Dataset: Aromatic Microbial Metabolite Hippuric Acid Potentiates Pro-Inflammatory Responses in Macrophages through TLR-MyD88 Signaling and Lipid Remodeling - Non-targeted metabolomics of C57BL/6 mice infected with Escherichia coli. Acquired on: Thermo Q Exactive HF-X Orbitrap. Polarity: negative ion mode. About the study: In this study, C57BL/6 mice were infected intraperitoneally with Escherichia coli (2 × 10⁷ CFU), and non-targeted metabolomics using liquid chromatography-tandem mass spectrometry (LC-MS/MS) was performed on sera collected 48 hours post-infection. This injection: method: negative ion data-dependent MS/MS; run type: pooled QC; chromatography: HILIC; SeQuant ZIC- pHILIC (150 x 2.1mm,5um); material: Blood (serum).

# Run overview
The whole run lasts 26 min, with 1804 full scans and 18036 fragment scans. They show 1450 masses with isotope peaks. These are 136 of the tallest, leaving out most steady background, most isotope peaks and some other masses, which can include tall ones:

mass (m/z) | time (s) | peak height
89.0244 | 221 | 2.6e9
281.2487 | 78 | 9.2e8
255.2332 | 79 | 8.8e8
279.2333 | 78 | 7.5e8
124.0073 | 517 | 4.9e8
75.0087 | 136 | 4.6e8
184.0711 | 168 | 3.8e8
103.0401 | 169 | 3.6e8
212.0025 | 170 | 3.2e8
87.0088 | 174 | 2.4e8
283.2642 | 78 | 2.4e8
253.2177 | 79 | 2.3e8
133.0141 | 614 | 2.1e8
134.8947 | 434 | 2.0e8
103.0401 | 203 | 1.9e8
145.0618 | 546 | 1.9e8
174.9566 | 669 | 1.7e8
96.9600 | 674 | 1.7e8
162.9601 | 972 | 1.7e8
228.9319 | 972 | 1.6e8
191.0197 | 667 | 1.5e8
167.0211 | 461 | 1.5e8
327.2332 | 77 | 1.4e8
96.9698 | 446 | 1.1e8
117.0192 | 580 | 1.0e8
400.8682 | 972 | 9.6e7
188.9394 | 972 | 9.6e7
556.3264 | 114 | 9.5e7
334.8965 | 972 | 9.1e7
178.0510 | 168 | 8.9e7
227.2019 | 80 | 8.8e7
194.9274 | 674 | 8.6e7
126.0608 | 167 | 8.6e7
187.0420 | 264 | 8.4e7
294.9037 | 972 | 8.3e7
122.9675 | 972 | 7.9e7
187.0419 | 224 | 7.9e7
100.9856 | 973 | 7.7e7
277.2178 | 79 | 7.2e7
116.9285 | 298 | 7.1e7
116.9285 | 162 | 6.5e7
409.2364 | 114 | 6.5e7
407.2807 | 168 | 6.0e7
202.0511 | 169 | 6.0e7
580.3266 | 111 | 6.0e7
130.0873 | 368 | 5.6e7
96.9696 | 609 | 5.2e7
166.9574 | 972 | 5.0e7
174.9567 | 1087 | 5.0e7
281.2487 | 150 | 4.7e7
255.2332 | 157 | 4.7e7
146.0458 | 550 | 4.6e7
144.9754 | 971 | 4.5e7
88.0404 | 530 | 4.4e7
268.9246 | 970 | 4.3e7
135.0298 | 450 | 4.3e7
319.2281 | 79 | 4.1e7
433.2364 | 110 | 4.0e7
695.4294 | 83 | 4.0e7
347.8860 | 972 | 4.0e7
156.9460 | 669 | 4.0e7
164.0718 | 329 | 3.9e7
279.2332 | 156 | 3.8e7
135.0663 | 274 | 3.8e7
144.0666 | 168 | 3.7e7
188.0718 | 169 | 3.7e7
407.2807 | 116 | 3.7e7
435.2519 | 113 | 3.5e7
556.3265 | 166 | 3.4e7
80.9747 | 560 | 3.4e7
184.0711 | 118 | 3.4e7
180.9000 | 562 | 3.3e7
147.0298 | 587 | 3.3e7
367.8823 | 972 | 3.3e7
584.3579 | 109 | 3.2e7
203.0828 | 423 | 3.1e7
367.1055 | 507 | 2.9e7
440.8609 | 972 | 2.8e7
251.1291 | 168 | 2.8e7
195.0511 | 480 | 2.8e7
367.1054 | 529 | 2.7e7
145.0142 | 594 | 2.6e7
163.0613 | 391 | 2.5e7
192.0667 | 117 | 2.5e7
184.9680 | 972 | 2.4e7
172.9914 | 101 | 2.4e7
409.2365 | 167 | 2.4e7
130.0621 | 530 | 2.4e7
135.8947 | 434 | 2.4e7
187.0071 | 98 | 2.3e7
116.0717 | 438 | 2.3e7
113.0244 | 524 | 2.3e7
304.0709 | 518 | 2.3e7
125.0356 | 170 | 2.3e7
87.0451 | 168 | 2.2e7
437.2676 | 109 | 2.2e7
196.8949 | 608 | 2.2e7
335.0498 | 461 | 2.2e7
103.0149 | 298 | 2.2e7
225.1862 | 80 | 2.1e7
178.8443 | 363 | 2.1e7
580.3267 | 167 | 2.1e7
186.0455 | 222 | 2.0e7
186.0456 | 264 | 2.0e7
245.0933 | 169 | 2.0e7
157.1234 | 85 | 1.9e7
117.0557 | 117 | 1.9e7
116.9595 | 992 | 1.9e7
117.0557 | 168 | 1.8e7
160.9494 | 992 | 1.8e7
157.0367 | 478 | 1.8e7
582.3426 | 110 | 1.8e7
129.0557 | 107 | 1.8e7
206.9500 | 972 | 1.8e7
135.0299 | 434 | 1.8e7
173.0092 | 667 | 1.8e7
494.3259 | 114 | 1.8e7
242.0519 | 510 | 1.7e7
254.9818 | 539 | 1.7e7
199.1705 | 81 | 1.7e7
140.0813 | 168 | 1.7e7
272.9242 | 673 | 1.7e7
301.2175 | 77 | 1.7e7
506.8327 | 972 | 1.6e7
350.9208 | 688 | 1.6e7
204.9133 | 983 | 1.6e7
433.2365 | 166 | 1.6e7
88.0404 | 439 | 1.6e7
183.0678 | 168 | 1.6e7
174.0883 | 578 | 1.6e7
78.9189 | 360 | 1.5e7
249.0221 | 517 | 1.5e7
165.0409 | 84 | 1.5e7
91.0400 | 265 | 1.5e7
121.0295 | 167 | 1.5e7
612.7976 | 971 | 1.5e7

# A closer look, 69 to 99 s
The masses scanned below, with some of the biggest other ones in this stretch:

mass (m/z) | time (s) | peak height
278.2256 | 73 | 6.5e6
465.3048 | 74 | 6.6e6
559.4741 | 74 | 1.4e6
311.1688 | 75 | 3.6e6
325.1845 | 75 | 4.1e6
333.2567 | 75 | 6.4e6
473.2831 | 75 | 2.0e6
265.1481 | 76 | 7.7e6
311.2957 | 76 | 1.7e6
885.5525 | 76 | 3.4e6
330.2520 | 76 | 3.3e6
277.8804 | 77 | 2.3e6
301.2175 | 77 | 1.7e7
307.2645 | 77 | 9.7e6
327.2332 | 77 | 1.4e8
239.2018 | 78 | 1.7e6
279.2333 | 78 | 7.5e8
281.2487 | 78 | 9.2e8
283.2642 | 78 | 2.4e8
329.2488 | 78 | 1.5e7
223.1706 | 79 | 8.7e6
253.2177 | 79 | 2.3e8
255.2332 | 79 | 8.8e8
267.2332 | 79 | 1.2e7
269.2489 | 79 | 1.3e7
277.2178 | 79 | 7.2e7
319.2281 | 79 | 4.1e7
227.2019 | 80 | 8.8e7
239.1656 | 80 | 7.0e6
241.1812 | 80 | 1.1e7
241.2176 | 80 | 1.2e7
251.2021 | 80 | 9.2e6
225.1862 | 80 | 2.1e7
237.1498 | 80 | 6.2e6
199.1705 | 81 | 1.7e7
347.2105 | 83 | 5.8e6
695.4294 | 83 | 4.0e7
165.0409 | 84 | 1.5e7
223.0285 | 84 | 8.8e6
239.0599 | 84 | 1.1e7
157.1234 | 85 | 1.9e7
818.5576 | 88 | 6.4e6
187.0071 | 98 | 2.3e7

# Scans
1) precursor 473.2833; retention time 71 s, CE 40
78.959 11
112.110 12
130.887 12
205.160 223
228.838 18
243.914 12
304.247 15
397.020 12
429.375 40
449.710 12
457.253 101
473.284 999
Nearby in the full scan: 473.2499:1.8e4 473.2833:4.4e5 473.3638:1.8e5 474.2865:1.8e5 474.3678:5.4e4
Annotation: Ranked ion formulas (unconfirmed): C28H42O4P- 0.61. Top candidate: [M-H]- of C28H43O4P. If C28H42O4P-: fragments: 457.253 C27H38O4P-, 205.160 C14H21O-, 78.959 O3P-.

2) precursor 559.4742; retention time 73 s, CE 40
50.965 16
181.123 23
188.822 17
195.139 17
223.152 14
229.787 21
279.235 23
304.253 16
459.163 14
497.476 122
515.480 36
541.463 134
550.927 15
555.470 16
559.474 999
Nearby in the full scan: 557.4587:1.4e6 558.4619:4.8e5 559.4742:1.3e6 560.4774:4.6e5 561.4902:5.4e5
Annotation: Ion formula probably C36H63O4-. This scan alone may not settle the call.

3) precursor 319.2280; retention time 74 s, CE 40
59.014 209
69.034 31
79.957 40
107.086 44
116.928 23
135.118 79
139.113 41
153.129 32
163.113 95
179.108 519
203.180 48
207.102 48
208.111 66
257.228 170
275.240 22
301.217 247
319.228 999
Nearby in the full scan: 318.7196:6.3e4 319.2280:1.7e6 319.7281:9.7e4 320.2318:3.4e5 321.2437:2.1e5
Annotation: [M-H]- of FA 20:4;O, C20H32O3; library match, given at the level the spectrum supports. Only the carbons, unsaturation and extra oxygens of the chain are known. Class: fatty acid.
Peaks: m/z 59.014 C2H3O2- | m/z 69.034 C4H5O- | m/z 107.086 C8H11- | m/z 135.118 C10H15- | m/z 139.113 C9H15O- | m/z 153.129 C10H17O- | m/z 163.113 C11H15O- | m/z 179.108 C11H15O2- | m/z 203.180 C15H23- | m/z 207.102 C12H15O3- | m/z 208.111 C12H16O3-• | m/z 257.228 C19H29- loss of CH2O3 | m/z 301.217 C20H29O2- loss of H2O | m/z 319.228 C20H31O3- precursor

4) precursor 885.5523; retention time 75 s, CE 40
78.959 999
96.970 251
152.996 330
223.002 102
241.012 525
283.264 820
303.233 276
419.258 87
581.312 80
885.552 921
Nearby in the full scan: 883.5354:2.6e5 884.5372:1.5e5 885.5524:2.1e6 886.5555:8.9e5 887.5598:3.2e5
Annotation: Lipid: PI 18:0_20:4 (C47H83O13P, [M-H]-).
Peaks: m/z 78.959 O3P- | m/z 96.970 H2O4P- | m/z 152.996 C3H6O5P- | m/z 223.002 C6H8O7P- | m/z 241.012 C6H10O8P- | m/z 283.264 C18H35O2- | m/z 303.233 C20H31O2- | m/z 419.258 C21H40O6P- | m/z 885.552 C47H82O13P- precursor

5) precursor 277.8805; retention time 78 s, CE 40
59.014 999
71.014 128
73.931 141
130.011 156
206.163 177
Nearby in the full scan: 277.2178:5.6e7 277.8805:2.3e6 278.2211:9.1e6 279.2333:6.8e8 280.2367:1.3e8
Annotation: No annotation. The spectrum may be mixed.

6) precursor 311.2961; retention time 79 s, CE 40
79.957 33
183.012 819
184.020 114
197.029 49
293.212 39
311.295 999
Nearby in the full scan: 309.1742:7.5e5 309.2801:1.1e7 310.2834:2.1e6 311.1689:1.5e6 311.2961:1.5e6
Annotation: Ion formula probably C20H39O2-. The spectrum may be mixed.

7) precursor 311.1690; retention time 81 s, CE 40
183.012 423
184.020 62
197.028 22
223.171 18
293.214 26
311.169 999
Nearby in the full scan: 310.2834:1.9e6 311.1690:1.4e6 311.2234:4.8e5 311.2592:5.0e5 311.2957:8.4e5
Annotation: C17H27O3S-; most likely C17H28O3S as [M-H]-. No structure assigned. Class: Benzene and substituted derivatives.
Ranked candidates for C17H28O3S [M-H]-: 4-undecan-3-ylbenzenesulfonic acid, CCCCCCCCC(CC)c1ccc(S(=O)(=O)O)cc1: 0.13 | 4-undecan-6-ylbenzenesulfonic acid, CCCCCC(CCCCC)c1ccc(S(=O)(=O)O)cc1: 0.11 | C11-LAS, CCCCCCC(CCCC)c1ccc(S(=O)(=O)O)cc1: 0.07 | 4-undecan-2-ylbenzenesulfonic acid, CCCCCCCCCC(C)c1ccc(S(=O)(=O)O)cc1: 0.07 | none of these: 0.62
Peaks: m/z 183.012 C8H7O3S- | m/z 184.020 C8H8O3S-• | m/z 197.028 C9H9O3S- | m/z 223.171 C14H23O2- loss of C3H4OS | m/z 311.169 C17H27O3S- precursor

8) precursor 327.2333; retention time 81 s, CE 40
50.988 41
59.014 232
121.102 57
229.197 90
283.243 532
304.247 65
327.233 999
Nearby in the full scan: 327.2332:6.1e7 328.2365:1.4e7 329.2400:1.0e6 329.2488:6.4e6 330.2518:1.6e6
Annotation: [M-H]- of FA 22:6, C22H32O2.
Peaks: m/z 59.014 C2H3O2- | m/z 121.102 C9H13- | m/z 283.243 C21H31- loss of CO2 | m/z 327.233 C22H31O2- precursor

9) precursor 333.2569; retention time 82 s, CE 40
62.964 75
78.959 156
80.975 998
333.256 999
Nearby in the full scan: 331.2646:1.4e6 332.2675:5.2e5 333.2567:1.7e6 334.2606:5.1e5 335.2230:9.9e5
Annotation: C18H38O3P-; most likely C18H39O3P as [M-H]-. No structure assigned.
Ranked candidates for C18H39O3P [M-H]-: CCCCCCCCCCCCCCCCCCO[PH](=O)O: 0.29 | octadecan-3-yl dihydrogen phosphite, CCCCCCCCCCCCCCCC(CC)OP(O)O: 0.03 | CC(C)CCCCCCCCCCCCCCCOP(O)O (in silico): 0.03 | none of these: 0.65
Peaks: m/z 78.959 O3P- | m/z 80.975 H2O3P- | m/z 333.256 C18H38O3P- precursor

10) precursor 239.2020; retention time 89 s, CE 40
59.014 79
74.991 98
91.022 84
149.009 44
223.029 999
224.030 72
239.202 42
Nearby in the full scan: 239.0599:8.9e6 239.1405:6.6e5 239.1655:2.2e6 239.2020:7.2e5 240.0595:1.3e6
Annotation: C15H27O2-; most likely C15H28O2 as [M-H]-. No structure assigned. Some main peaks are unassigned, so the spectrum may be mixed. The spectrum may be mixed.

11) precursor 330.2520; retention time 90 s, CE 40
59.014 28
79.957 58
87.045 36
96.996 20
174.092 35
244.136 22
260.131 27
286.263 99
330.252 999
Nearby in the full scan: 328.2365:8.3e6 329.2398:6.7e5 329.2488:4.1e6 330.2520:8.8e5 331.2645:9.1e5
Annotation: Ion formula probably C22H33O2-. The selected precursor is its M+1 isotope peak.

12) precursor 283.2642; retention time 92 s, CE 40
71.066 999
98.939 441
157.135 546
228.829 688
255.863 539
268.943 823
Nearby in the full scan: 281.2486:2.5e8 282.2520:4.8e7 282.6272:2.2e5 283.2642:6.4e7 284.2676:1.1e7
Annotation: Ion formula probably C18H35O2-. Some main peaks are unassigned, so the spectrum may be mixed.

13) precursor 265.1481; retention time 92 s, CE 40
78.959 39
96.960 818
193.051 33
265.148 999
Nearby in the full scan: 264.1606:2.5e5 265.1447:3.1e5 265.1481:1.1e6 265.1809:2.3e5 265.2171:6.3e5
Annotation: [M-H]- of C12H26O4S; probably Dodecyl sulfate, CCCCCCCCCCCCOS(=O)(=O)O or a near isomer. The spectrum may be mixed.
Peaks: m/z 96.960 HO4S- | m/z 265.148 C12H25O4S- precursor

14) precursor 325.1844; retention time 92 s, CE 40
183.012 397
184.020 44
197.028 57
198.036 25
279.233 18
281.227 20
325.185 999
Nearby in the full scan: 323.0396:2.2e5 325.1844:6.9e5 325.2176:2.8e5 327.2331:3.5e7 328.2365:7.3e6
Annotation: [M-H]- of C18H30O3S; a weak lead is 4-dodecan-6-ylbenzenesulfonic acid, CCCCCCC(CCCCC)c1ccc(S(=O)(=O)O)cc1 or something close to it. Class: Benzene and substituted derivatives.
Peaks: m/z 183.012 C8H7O3S- | m/z 184.020 C8H8O3S-• | m/z 197.028 C9H9O3S- | m/z 325.185 C18H29O3S- precursor

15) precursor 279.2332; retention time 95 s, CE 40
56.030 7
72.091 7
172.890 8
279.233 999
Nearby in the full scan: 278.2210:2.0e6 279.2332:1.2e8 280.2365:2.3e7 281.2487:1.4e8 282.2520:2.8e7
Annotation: Ion formula probably C18H31O2-.

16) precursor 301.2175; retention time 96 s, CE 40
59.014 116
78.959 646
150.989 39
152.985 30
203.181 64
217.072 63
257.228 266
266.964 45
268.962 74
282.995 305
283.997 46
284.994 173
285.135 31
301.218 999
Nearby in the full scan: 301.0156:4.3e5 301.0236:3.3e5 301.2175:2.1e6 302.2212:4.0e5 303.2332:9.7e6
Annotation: This mass peaks at the same time as that of scan 3, and the two masses fit one molecule, C20H32O3, as [M-H]- there and [M-H-H2O]- here. That would make the ion C20H29O2-.

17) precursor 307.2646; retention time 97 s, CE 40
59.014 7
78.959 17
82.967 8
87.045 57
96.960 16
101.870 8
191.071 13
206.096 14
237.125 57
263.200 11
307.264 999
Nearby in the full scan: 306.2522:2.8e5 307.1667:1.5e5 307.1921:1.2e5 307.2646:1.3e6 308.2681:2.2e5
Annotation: C20H35O2-; most likely C20H36O2 as [M-H]-. No structure assigned.

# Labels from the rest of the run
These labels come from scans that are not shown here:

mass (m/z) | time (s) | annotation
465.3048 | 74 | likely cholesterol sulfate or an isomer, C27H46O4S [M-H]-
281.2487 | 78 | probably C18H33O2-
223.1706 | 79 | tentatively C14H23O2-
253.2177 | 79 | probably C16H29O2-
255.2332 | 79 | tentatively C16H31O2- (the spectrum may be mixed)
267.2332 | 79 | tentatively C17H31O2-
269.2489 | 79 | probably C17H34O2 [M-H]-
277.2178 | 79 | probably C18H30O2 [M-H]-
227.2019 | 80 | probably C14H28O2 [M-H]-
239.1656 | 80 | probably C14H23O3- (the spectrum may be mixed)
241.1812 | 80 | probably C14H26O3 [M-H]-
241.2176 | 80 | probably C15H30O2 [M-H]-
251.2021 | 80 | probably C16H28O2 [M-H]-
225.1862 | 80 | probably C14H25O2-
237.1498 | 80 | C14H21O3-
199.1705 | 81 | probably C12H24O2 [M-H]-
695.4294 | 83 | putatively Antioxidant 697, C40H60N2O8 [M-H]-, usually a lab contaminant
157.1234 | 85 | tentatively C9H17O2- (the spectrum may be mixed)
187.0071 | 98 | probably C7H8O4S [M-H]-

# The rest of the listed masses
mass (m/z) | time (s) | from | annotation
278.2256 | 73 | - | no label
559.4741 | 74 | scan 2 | tentatively C36H63O4-
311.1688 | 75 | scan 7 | probably C17H28O3S [M-H]-
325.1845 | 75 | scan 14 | tentatively 4-dodecan-6-ylbenzenesulfonic acid or an isomer, C18H30O3S [M-H]-, usually a lab contaminant
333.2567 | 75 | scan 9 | probably C18H39O3P [M-H]-
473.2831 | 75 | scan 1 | no label
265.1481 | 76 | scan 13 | likely Dodecyl sulfate or an isomer, C12H26O4S [M-H]- (the spectrum may be mixed), usually a lab contaminant
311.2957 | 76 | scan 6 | tentatively C20H39O2- (the spectrum may be mixed)
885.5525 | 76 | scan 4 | PI 18:0_20:4, C47H83O13P [M-H]-
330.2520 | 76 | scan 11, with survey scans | probably an isotope peak of 329.2488
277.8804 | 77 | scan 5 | no label
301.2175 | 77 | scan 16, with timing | probably [M-H-H2O]- of the molecule that gives 319.2281 (putatively FA 20:4;O)
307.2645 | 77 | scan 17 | probably C20H36O2 [M-H]-
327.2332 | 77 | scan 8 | FA 22:6, C22H32O2 [M-H]-
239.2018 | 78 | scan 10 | probably C15H28O2 [M-H]- (the spectrum may be mixed)
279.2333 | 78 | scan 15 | tentatively C18H31O2-
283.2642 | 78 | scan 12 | tentatively C18H35O2- (the spectrum may be mixed)
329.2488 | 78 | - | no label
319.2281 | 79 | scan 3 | putatively FA 20:4;O, C20H32O3 [M-H]-
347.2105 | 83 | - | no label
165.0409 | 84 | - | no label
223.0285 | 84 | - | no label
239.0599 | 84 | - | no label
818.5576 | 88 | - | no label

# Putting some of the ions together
- At 79 s, 2 masses probably come from one molecule, putatively FA 20:4;O (C20H32O3): 319.2281 [M-H]- and 301.2175 [M-H-H2O]-.